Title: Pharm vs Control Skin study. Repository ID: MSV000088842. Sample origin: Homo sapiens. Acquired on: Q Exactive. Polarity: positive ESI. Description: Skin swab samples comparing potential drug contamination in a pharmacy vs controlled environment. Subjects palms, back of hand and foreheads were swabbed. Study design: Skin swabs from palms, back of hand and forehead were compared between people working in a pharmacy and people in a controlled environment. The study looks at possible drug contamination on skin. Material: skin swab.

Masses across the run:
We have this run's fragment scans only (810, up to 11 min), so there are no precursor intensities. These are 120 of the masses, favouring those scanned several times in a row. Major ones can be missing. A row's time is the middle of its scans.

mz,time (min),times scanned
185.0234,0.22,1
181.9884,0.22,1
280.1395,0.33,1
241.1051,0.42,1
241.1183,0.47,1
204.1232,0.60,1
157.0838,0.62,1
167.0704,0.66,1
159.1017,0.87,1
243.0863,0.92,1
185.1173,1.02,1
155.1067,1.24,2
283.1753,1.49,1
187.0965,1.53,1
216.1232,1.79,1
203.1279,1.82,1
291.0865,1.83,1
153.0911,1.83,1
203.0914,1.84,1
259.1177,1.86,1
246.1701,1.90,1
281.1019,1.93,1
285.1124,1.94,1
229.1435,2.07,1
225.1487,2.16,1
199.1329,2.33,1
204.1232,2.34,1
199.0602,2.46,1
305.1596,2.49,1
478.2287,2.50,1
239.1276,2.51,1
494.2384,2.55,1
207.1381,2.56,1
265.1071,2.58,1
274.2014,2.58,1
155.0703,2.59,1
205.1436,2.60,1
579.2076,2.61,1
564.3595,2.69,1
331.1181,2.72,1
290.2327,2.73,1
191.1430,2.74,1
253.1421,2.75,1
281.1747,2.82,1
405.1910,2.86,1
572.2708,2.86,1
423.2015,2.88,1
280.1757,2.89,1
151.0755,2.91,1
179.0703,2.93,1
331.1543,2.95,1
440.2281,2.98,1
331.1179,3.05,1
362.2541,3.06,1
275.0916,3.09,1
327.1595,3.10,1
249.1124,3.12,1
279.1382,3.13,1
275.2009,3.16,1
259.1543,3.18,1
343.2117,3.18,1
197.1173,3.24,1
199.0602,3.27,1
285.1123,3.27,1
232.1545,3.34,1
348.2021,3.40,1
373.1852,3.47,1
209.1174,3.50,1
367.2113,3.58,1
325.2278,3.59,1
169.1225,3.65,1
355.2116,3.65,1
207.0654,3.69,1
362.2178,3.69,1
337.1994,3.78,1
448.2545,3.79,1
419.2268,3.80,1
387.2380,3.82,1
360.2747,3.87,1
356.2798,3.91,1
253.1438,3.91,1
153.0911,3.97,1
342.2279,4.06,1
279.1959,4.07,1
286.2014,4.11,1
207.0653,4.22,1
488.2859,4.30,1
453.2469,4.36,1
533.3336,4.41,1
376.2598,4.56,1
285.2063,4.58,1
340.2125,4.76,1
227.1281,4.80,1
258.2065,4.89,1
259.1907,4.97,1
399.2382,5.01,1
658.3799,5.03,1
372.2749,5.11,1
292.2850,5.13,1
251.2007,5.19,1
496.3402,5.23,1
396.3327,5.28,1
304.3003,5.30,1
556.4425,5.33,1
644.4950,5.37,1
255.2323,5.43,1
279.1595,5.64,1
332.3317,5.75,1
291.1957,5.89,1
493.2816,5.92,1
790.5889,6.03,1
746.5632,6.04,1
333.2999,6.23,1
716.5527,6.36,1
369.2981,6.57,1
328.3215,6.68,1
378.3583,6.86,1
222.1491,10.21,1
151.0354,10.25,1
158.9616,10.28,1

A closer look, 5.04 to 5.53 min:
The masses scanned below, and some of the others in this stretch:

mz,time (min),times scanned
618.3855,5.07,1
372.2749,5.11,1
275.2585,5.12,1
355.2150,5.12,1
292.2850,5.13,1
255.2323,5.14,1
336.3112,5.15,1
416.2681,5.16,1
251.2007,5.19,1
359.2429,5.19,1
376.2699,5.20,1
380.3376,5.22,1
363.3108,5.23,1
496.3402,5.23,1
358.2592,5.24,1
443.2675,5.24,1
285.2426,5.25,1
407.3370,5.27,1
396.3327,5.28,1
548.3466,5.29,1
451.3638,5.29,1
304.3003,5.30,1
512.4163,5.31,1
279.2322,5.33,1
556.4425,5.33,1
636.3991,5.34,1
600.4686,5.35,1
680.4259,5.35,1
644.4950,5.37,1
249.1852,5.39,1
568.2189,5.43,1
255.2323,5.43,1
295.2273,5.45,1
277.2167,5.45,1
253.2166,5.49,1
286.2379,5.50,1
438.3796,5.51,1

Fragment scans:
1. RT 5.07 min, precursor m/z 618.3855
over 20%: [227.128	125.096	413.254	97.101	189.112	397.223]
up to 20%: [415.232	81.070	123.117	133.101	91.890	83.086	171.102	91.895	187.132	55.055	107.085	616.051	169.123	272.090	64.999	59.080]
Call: Best ion formula, uncertain: C31H56NO11+.
Peaks: 55.055 = C4H7+ | 81.070 = C6H9+ | 83.086 = C6H11+ | 97.101 = C7H13+ | 107.085 = C8H11+ | 123.117 = C9H15+ | 125.096 = C8H13O+ | 133.101 = C10H13+ | 169.123 = C10H17O2+ | 171.102 = C9H15O3+ | 189.112 = C9H17O4+ | 227.128 = C12H19O4+ | 397.223 = C21H33O7+ | 413.254 = C22H37O7+

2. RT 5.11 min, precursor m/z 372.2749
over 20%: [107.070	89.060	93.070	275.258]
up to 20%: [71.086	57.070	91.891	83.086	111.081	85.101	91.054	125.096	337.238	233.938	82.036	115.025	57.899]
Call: Best ion formula, uncertain: C20H38NO5+. The call may need more than this one scan.
Peaks: 57.070 = C4H9+ | 71.086 = C5H11+ | 83.086 = C6H11+ | 85.101 = C6H13+ | 91.054 = C7H7+ | 93.070 = C7H9+ | 107.070 = C4H11O3+ | 111.081 = C7H11O+ | 125.096 = C8H13O+ | 275.258 = C16H35O3+ (loss of C4H3NO2) | 337.238 = C20H33O4+ (loss of H2O + NH3)

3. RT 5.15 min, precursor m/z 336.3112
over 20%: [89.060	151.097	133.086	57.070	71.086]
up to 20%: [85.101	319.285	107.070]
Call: [M+NH4]+ of C18H38O4: Triethylene Glycol Monododecyl Ether, CCCCCCCCCCCCOCCOCCOCCO, or an isomer much like it. Class: Organooxygen compounds.
Peaks: 57.070 = C4H9+ | 71.086 = C5H11+ | 85.101 = C6H13+ | 107.070 = C4H11O3+ | 151.097 = C6H15O4+ (loss of C12H27N) | 319.285 = C18H39O4+ (loss of NH3)
Candidates for C18H38O4 [M+NH4]+, with the chance of each: Triethylene Glycol Monododecyl Ether, CCCCCCCCCCCCOCCOCCOCCO (0.35) | 2-[2-[2-(10-methylundecoxy)ethoxy]ethoxy]ethanol, CC(C)CCCCCCCCCOCCOCCOCCO (0.06) | 2-[2-[2-(3-methylundecoxy)ethoxy]ethoxy]ethanol, CCCCCCCCC(C)CCOCCOCCOCCO (0.05) | 2-[2-[2-(9-methylundecoxy)ethoxy]ethoxy]ethanol, CCC(C)CCCCCCCCOCCOCCOCCO (0.04) | 2-[2-[2-(5-methylundecoxy)ethoxy]ethoxy]ethanol, CCCCCCC(C)CCCCOCCOCCOCCO (0.03) | something else (0.47)

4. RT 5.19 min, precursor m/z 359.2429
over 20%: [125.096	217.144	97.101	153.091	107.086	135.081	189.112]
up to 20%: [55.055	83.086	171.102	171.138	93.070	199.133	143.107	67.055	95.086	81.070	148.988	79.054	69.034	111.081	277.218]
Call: Likely formula C19H34O6 ([M+H]+, ion C19H35O6+). Class: Fatty Acyls.
Peaks: 55.055 = C4H7+ | 67.055 = C5H7+ | 81.070 = C6H9+ | 83.086 = C6H11+ | 93.070 = C7H9+ | 95.086 = C7H11+ | 97.101 = C7H13+ | 107.086 = C8H11+ | 125.096 = C8H13O+ | 135.081 = C9H11O+ | 143.107 = C8H15O2+ | 153.091 = C9H13O2+ | 171.102 = C9H15O3+ (loss of C10H20O3) | 171.138 = C10H19O2+ (loss of C9H16O4) | 189.112 = C9H17O4+ (loss of C10H18O2) | 199.133 = C11H19O3+ (loss of C8H16O3) | 217.144 = C11H21O4+ (loss of C8H14O2)
Candidates for C19H34O6 [M+H]+, with the chance of each: CCOC(=O)CCCCCCCC(=O)OCCCCCCCC(=O)O (in silico) (0.15) | CCOC(=O)CCCCCCCOC(=O)CCCCCCCC(=O)O (in silico) (0.04) | something else (0.81)

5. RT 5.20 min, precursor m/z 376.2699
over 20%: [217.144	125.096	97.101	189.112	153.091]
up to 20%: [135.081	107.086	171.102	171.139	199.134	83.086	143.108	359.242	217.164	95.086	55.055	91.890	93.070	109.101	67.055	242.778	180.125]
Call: Appears at about the same time as scan 4, and together they fit one molecule, C19H34O6, as [M+H]+ there and [M+NH4]+ here. That would make the ion C19H38NO6+.
Peaks: 55.055 = C4H7+ | 83.086 = C6H11+ | 95.086 = C7H11+ | 97.101 = C7H13+ | 107.086 = C8H11+ | 125.096 = C8H13O+ | 135.081 = C9H11O+ | 143.108 = C8H15O2+ | 153.091 = C9H13O2+ | 171.102 = C9H15O3+ | 171.139 = C10H19O2+ | 189.112 = C9H17O4+ (loss of C10H21NO2) | 199.134 = C11H19O3+ (loss of C8H19NO3) | 217.144 = C11H21O4+ (loss of C8H17NO2)
Candidates for C19H34O6 [M+NH4]+, with the chance of each: CCOC(=O)CCCCCCCC(=O)OCCCCCCCC(=O)O (in silico) (0.17) | CCOC(=O)CCCCCCCOC(=O)CCCCCCCC(=O)O (in silico) (0.03) | something else (0.80)

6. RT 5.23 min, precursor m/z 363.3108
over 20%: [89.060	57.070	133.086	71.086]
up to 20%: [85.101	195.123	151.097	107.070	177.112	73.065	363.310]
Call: Putatively 3,6,9,12-Tetraoxatetracosan-1-ol (C20H42O5, [M+H]+): CCCCCCCCCCCCOCCOCCOCCOCCO Chain, branch and double-bond positions are not determined.
Peaks: 57.070 = C4H9+ | 71.086 = C5H11+ | 73.065 = C4H9O+ | 85.101 = C6H13+ | 107.070 = C4H11O3+ | 151.097 = C6H15O4+ | 195.123 = C8H19O5+ (loss of C12H24) | 363.310 = C20H43O5+ precursor

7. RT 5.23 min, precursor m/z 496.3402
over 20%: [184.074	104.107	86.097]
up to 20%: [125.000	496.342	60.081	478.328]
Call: lysophosphatidylcholine; LPC 16:0; C24H50NO7P; [M+H]+. Branching and the place of the chain on the backbone are not determined.
Peaks: 60.081 = C3H10N+ | 86.097 = C5H12N+ | 104.107 = C5H14NO+ | 125.000 = C2H6O4P+ | 184.074 = C5H15NO4P+ | 496.342 = C24H51NO7P+ precursor

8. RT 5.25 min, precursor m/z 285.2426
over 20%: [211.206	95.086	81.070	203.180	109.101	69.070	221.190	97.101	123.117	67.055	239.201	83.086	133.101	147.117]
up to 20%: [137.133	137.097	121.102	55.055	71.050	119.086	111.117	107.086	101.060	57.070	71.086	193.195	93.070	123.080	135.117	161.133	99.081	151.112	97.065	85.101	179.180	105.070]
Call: Likely formula C17H32O3 ([M+H]+, ion C17H33O3+).
Peaks: 55.055 = C4H7+ | 57.070 = C4H9+ | 67.055 = C5H7+ | 69.070 = C5H9+ | 71.050 = C4H7O+ | 71.086 = C5H11+ | 81.070 = C6H9+ | 83.086 = C6H11+ | 85.101 = C6H13+ | 93.070 = C7H9+ | 95.086 = C7H11+ (loss of C10H22O3) | 97.065 = C6H9O+ (loss of C11H24O2) | 97.101 = C7H13+ (loss of C10H20O3) | 99.081 = C6H11O+ (loss of C11H22O2) | 101.060 = C5H9O2+ (loss of C12H24O) | 105.070 = C8H9+ | 107.086 = C8H11+ | 109.101 = C8H13+ (loss of C9H20O3) | 111.117 = C8H15+ (loss of C9H18O3) | 119.086 = C9H11+ | 121.102 = C9H13+ | 123.080 = C8H11O+ | 123.117 = C9H15+ (loss of C8H18O3) | 133.101 = C10H13+ | 135.117 = C10H15+ | 137.097 = C9H13O+ | 137.133 = C10H17+ (loss of C7H16O3) | 147.117 = C11H15+ | 151.112 = C10H15O+ | 179.180 = C13H23+ (loss of C4H10O3) | 193.195 = C14H25+ (loss of C3H8O3) | 203.180 = C15H23+ | 211.206 = C14H27O+ (loss of C3H6O2) | 221.190 = C15H25O+ | 239.201 = C15H27O2+ (loss of C2H6O)

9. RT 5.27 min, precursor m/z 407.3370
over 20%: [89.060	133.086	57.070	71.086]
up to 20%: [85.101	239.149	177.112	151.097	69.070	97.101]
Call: [M+H]+ of Laureth-5 (C22H46O6); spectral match. C(COCCOCCO)OCCOCCOCCCCCCCCCCCC Chain isomers are possible. Compound class: Organic oxygen compounds > Organooxygen compounds.
Peaks: 57.070 = C4H9+ | 69.070 = C5H9+ | 71.086 = C5H11+ | 85.101 = C6H13+ | 97.101 = C7H13+ | 151.097 = C6H15O4+ | 239.149 = C10H23O6+ (loss of C12H24)

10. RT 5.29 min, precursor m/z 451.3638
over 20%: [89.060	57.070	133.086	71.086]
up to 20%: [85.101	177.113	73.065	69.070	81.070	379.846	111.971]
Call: Likely formula C24H50O7 ([M+H]+, ion C24H51O7+). Class: Organooxygen compounds.
Peaks: 57.070 = C4H9+ | 69.070 = C5H9+ | 71.086 = C5H11+ | 73.065 = C4H9O+ | 81.070 = C6H9+ | 85.101 = C6H13+

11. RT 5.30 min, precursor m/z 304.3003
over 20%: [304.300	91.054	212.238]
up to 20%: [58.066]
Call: [M]+ of C21H38N: Benzododecinium, CCCCCCCCCCCC[N+](C)(C)Cc1ccccc1, or an isomer much like it. Class: Benzene and substituted derivatives.
Peaks: 58.066 = C3H8N+ | 91.054 = C7H7+ | 212.238 = C14H30N+ (loss of C7H8) | 304.300 = C21H38N+ precursor

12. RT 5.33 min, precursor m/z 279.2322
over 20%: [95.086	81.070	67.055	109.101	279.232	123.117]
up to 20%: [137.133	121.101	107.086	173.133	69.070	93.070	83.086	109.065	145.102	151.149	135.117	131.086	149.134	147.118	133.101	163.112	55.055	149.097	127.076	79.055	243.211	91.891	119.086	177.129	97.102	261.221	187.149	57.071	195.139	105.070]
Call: Composition C18H31O2+; not identified further. Class: Fatty Acyls.
Peaks: 55.055 = C4H7+ | 57.071 = C4H9+ | 67.055 = C5H7+ | 69.070 = C5H9+ | 79.055 = C6H7+ | 81.070 = C6H9+ (loss of C12H22O2) | 83.086 = C6H11+ (loss of C12H20O2) | 93.070 = C7H9+ (loss of C11H22O2) | 95.086 = C7H11+ (loss of C11H20O2) | 97.102 = C7H13+ (loss of C11H18O2) | 105.070 = C8H9+ (loss of C10H22O2) | 107.086 = C8H11+ (loss of C10H20O2) | 109.065 = C7H9O+ (loss of C11H22O) | 109.101 = C8H13+ (loss of C10H18O2) | 119.086 = C9H11+ (loss of C9H20O2) | 121.101 = C9H13+ (loss of C9H18O2) | 123.117 = C9H15+ (loss of C9H16O2) | 127.076 = C7H11O2+ (loss of C11H20) | 131.086 = C10H11+ | 133.101 = C10H13+ (loss of C8H18O2) | 135.117 = C10H15+ (loss of C8H16O2) | 137.133 = C10H17+ (loss of C8H14O2) | 145.102 = C11H13+ | 147.118 = C11H15+ (loss of C7H16O2) | 149.097 = C10H13O+ (loss of C8H18O) | 149.134 = C11H17+ (loss of C7H14O2) | 151.149 = C11H19+ (loss of C7H12O2) | 163.112 = C11H15O+ (loss of C7H16O) | 177.129 = C12H17O+ (loss of C6H14O) | 195.139 = C12H19O2+ (loss of C6H12) | 243.211 = C18H27+ (loss of 2 H2O) | 261.221 = C18H29O+ (loss of H2O) | 279.232 = C18H31O2+ precursor

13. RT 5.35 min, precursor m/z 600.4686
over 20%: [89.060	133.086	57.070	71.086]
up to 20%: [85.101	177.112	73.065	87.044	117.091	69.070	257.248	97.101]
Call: Neutral formula C30H62O10 ([M+NH4]+); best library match Polidocanol, SMILES CCCCCCCCCCCCOCCOCCOCCOCCOCCOCCOCCOCCOCCO. The spectrum does not place double bonds or branches. Belongs to Organic oxygen compounds > Organooxygen compounds.
Peaks: 57.070 = C4H9+ | 69.070 = C5H9+ | 71.086 = C5H11+ | 73.065 = C4H9O+ | 85.101 = C6H13+ | 87.044 = C4H7O2+ | 89.060 = C4H9O2+ | 97.101 = C7H13+ | 117.091 = C6H13O2+ | 133.086 = C6H13O3+ | 177.112 = C8H17O4+ | 257.248 = C16H33O2+

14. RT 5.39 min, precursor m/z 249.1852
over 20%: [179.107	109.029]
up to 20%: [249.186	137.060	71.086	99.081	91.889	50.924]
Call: Composition C16H25O2+; not identified further.
Peaks: 71.086 = C5H11+ (loss of C11H14O2) | 99.081 = C6H11O+ (loss of C10H14O) | 109.029 = C6H5O2+ (loss of C10H20) | 137.060 = C8H9O2+ (loss of C8H16) | 179.107 = C11H15O2+ (loss of C5H10) | 249.186 = C16H25O2+ precursor

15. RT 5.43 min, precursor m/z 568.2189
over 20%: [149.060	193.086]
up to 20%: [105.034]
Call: Likely formula C30H30O10 ([M+NH4]+, ion C30H34NO10+).
Peaks: 105.034 = C7H5O+ | 149.060 = C9H9O2+ | 193.086 = C11H13O3+
Candidates for C30H30O10 [M+NH4]+, with the chance of each: O=C(OCCOCCOC(=O)c1ccccc1C(=O)OCCOCCOC(=O)c1ccccc1)c1ccccc1 (in silico) (0.19) | something else (0.81)

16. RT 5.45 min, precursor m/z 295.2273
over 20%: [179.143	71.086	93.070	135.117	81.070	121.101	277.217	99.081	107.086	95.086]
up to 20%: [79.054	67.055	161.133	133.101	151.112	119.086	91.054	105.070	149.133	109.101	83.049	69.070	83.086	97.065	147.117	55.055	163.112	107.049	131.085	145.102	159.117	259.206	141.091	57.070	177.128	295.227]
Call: Lipid FA 18:3;O (C18H30O3, [M+H]+), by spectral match. Compound class: fatty acid.
Peaks: 55.055 = C4H7+ | 67.055 = C5H7+ | 69.070 = C5H9+ | 71.086 = C5H11+ | 79.054 = C6H7+ | 81.070 = C6H9+ | 83.049 = C5H7O+ | 83.086 = C6H11+ | 91.054 = C7H7+ | 93.070 = C7H9+ | 95.086 = C7H11+ | 97.065 = C6H9O+ (loss of C12H22O2) | 99.081 = C6H11O+ (loss of C12H20O2) | 105.070 = C8H9+ (loss of C10H22O3) | 107.049 = C7H7O+ (loss of C11H24O2) | 107.086 = C8H11+ (loss of C10H20O3) | 109.101 = C8H13+ (loss of C10H18O3) | 119.086 = C9H11+ (loss of C9H20O3) | 121.101 = C9H13+ (loss of C9H18O3) | 131.085 = C10H11+ | 133.101 = C10H13+ (loss of C8H18O3) | 135.117 = C10H15+ (loss of C8H16O3) | 141.091 = C8H13O2+ (loss of C10H18O) | 145.102 = C11H13+ | 147.117 = C11H15+ (loss of C7H16O3) | 149.133 = C11H17+ (loss of C7H14O3) | 151.112 = C10H15O+ (loss of C8H16O2) | 159.117 = C12H15+ | 161.133 = C12H17+ (loss of C6H14O3) | 163.112 = C11H15O+ (loss of C7H16O2) | 177.128 = C12H17O+ (loss of C6H14O2) | 179.143 = C12H19O+ (loss of C6H12O2) | 277.217 = C18H29O2+ (loss of H2O) | 295.227 = C18H31O3+ precursor

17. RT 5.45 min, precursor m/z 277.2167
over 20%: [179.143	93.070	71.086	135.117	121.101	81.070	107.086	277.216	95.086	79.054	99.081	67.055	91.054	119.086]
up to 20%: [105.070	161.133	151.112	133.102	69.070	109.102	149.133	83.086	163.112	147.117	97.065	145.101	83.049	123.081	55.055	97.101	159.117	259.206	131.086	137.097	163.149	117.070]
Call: Comes out with scan 16, and the two masses fit one molecule, C18H30O3, as [M+H]+ there and [M+H-H2O]+ here. The ion is then C18H29O2+.
Peaks: 55.055 = C4H7+ | 67.055 = C5H7+ | 69.070 = C5H9+ | 71.086 = C5H11+ | 79.054 = C6H7+ (loss of C12H22O2) | 81.070 = C6H9+ (loss of C12H20O2) | 83.049 = C5H7O+ (loss of C13H22O) | 83.086 = C6H11+ (loss of C12H18O2) | 91.054 = C7H7+ (loss of C11H22O2) | 93.070 = C7H9+ (loss of C11H20O2) | 95.086 = C7H11+ (loss of C11H18O2) | 97.065 = C6H9O+ (loss of C12H20O) | 97.101 = C7H13+ (loss of C11H16O2) | 99.081 = C6H11O+ (loss of C12H18O) | 105.070 = C8H9+ (loss of C10H20O2) | 107.086 = C8H11+ (loss of C10H18O2) | 109.102 = C8H13+ (loss of C10H16O2) | 117.070 = C9H9+ (loss of C9H20O2) | 119.086 = C9H11+ (loss of C9H18O2) | 121.101 = C9H13+ (loss of C9H16O2) | 123.081 = C8H11O+ (loss of C10H18O) | 131.086 = C10H11+ (loss of C8H18O2) | 133.102 = C10H13+ (loss of C8H16O2) | 135.117 = C10H15+ (loss of C8H14O2) | 137.097 = C9H13O+ (loss of C9H16O) | 145.101 = C11H13+ (loss of C7H16O2) | 147.117 = C11H15+ (loss of C7H14O2) | 149.133 = C11H17+ (loss of C7H12O2) | 151.112 = C10H15O+ (loss of C8H14O) | 159.117 = C12H15+ (loss of C6H14O2) | 161.133 = C12H17+ (loss of C6H12O2) | 163.112 = C11H15O+ (loss of C7H14O) | 163.149 = C12H19+ (loss of C6H10O2) | 179.143 = C12H19O+ (loss of C6H10O) | 259.206 = C18H27O+ (loss of H2O) | 277.216 = C18H29O2+ precursor

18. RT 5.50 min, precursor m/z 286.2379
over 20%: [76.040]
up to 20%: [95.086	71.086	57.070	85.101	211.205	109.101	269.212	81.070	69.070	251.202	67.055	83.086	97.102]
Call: Gly-C14:0, C16H31NO3, [M+H]+, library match (level 2). SMILES CCCCCCCCCCCCCC(=O)NCC(=O)O Branching and double-bond position are not determined by this spectrum. (Carboxylic acids and derivatives).
Peaks: 57.070 = C4H9+ | 67.055 = C5H7+ | 69.070 = C5H9+ | 71.086 = C5H11+ | 76.040 = C2H6NO2+ | 81.070 = C6H9+ | 83.086 = C6H11+ | 85.101 = C6H13+ | 95.086 = C7H11+ (loss of C9H21NO3) | 97.102 = C7H13+ (loss of C9H19NO3) | 109.101 = C8H13+ (loss of C8H19NO3)

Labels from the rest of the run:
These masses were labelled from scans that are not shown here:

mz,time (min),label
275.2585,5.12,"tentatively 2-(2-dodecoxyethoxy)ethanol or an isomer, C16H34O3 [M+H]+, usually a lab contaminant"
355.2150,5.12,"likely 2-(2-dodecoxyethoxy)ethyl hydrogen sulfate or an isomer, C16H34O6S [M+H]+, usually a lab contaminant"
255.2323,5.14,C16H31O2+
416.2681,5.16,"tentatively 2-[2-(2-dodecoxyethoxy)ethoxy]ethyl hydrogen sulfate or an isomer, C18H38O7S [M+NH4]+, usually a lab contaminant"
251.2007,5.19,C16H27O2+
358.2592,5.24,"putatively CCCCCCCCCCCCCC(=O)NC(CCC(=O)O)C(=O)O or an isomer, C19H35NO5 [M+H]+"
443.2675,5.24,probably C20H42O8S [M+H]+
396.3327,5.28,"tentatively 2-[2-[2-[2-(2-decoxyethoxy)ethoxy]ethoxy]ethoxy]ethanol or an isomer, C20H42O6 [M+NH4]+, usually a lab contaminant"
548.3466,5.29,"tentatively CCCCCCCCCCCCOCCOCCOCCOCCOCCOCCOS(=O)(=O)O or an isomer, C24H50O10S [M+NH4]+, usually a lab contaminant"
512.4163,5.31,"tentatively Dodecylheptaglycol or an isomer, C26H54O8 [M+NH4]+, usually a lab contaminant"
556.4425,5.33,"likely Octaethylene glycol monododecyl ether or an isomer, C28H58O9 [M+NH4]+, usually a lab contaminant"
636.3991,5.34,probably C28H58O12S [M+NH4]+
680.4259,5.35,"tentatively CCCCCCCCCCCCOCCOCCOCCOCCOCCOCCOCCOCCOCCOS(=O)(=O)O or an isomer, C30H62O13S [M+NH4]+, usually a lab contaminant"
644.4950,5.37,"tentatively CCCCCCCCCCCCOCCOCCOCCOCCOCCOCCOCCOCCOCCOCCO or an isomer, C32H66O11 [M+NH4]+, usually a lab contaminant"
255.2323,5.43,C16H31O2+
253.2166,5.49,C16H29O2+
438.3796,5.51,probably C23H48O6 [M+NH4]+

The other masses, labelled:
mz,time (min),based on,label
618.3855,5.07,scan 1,tentatively C31H56NO11+
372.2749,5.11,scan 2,tentatively C20H38NO5+
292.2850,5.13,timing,"probably [M+NH4]+ of the molecule that gives 275.2585 (tentatively 2-(2-dodecoxyethoxy)ethanol or an isomer), usually a lab contaminant"
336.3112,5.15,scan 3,"Triethylene Glycol Monododecyl Ether or an isomer, C18H38O4 [M+NH4]+, usually a lab contaminant"
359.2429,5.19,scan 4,probably C19H34O6 [M+H]+
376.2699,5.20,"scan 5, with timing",probably [M+NH4]+ of the molecule that gives 359.2429 (C19H34O6)
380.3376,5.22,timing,"probably [M+NH4]+ of the molecule that gives 363.3108 (putatively 3,6,9,12-Tetraoxatetracosan-1-ol or an isomer), usually a lab contaminant"
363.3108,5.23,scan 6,"putatively 3,6,9,12-Tetraoxatetracosan-1-ol or an isomer, C20H42O5 [M+H]+, usually a lab contaminant"
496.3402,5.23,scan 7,"LPC 16:0, C24H50NO7P [M+H]+"
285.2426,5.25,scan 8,probably C17H32O3 [M+H]+
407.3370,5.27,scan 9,"putatively Laureth-5 or an isomer, C22H46O6 [M+H]+, usually a lab contaminant"
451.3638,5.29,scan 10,probably C24H50O7 [M+H]+
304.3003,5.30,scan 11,"Benzododecinium or an isomer, C21H38N [M]+, usually a lab contaminant"
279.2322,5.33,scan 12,C18H31O2+
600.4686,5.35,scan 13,"putatively Polidocanol or an isomer, C30H62O10 [M+NH4]+, usually a lab contaminant"
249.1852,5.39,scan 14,C16H25O2+
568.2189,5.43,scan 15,probably C30H30O10 [M+NH4]+
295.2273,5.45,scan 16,"putatively FA 18:3;O, C18H30O3 [M+H]+"
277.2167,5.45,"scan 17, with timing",probably [M+H-H2O]+ of the molecule that gives 295.2273 (putatively FA 18:3;O)
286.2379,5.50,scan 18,"putatively Gly-C14:0 or an isomer, C16H31NO3 [M+H]+"

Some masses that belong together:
- At 5.12 min, 2 masses probably come from one molecule, tentatively 2-(2-dodecoxyethoxy)ethanol or an isomer (C16H34O3), usually a lab contaminant: 275.2585 [M+H]+ and 292.2850 [M+NH4]+.
- At 5.19 min, 2 masses probably come from one molecule, C19H34O6: 359.2429 [M+H]+ and 376.2699 [M+NH4]+.
- At 5.23 min, 2 masses probably come from one molecule, putatively 3,6,9,12-Tetraoxatetracosan-1-ol or an isomer (C20H42O5), usually a lab contaminant: 363.3108 [M+H]+ and 380.3376 [M+NH4]+.
- At 5.45 min, 2 masses probably come from one molecule, putatively FA 18:3;O (C18H30O3): 295.2273 [M+H]+ and 277.2167 [M+H-H2O]+.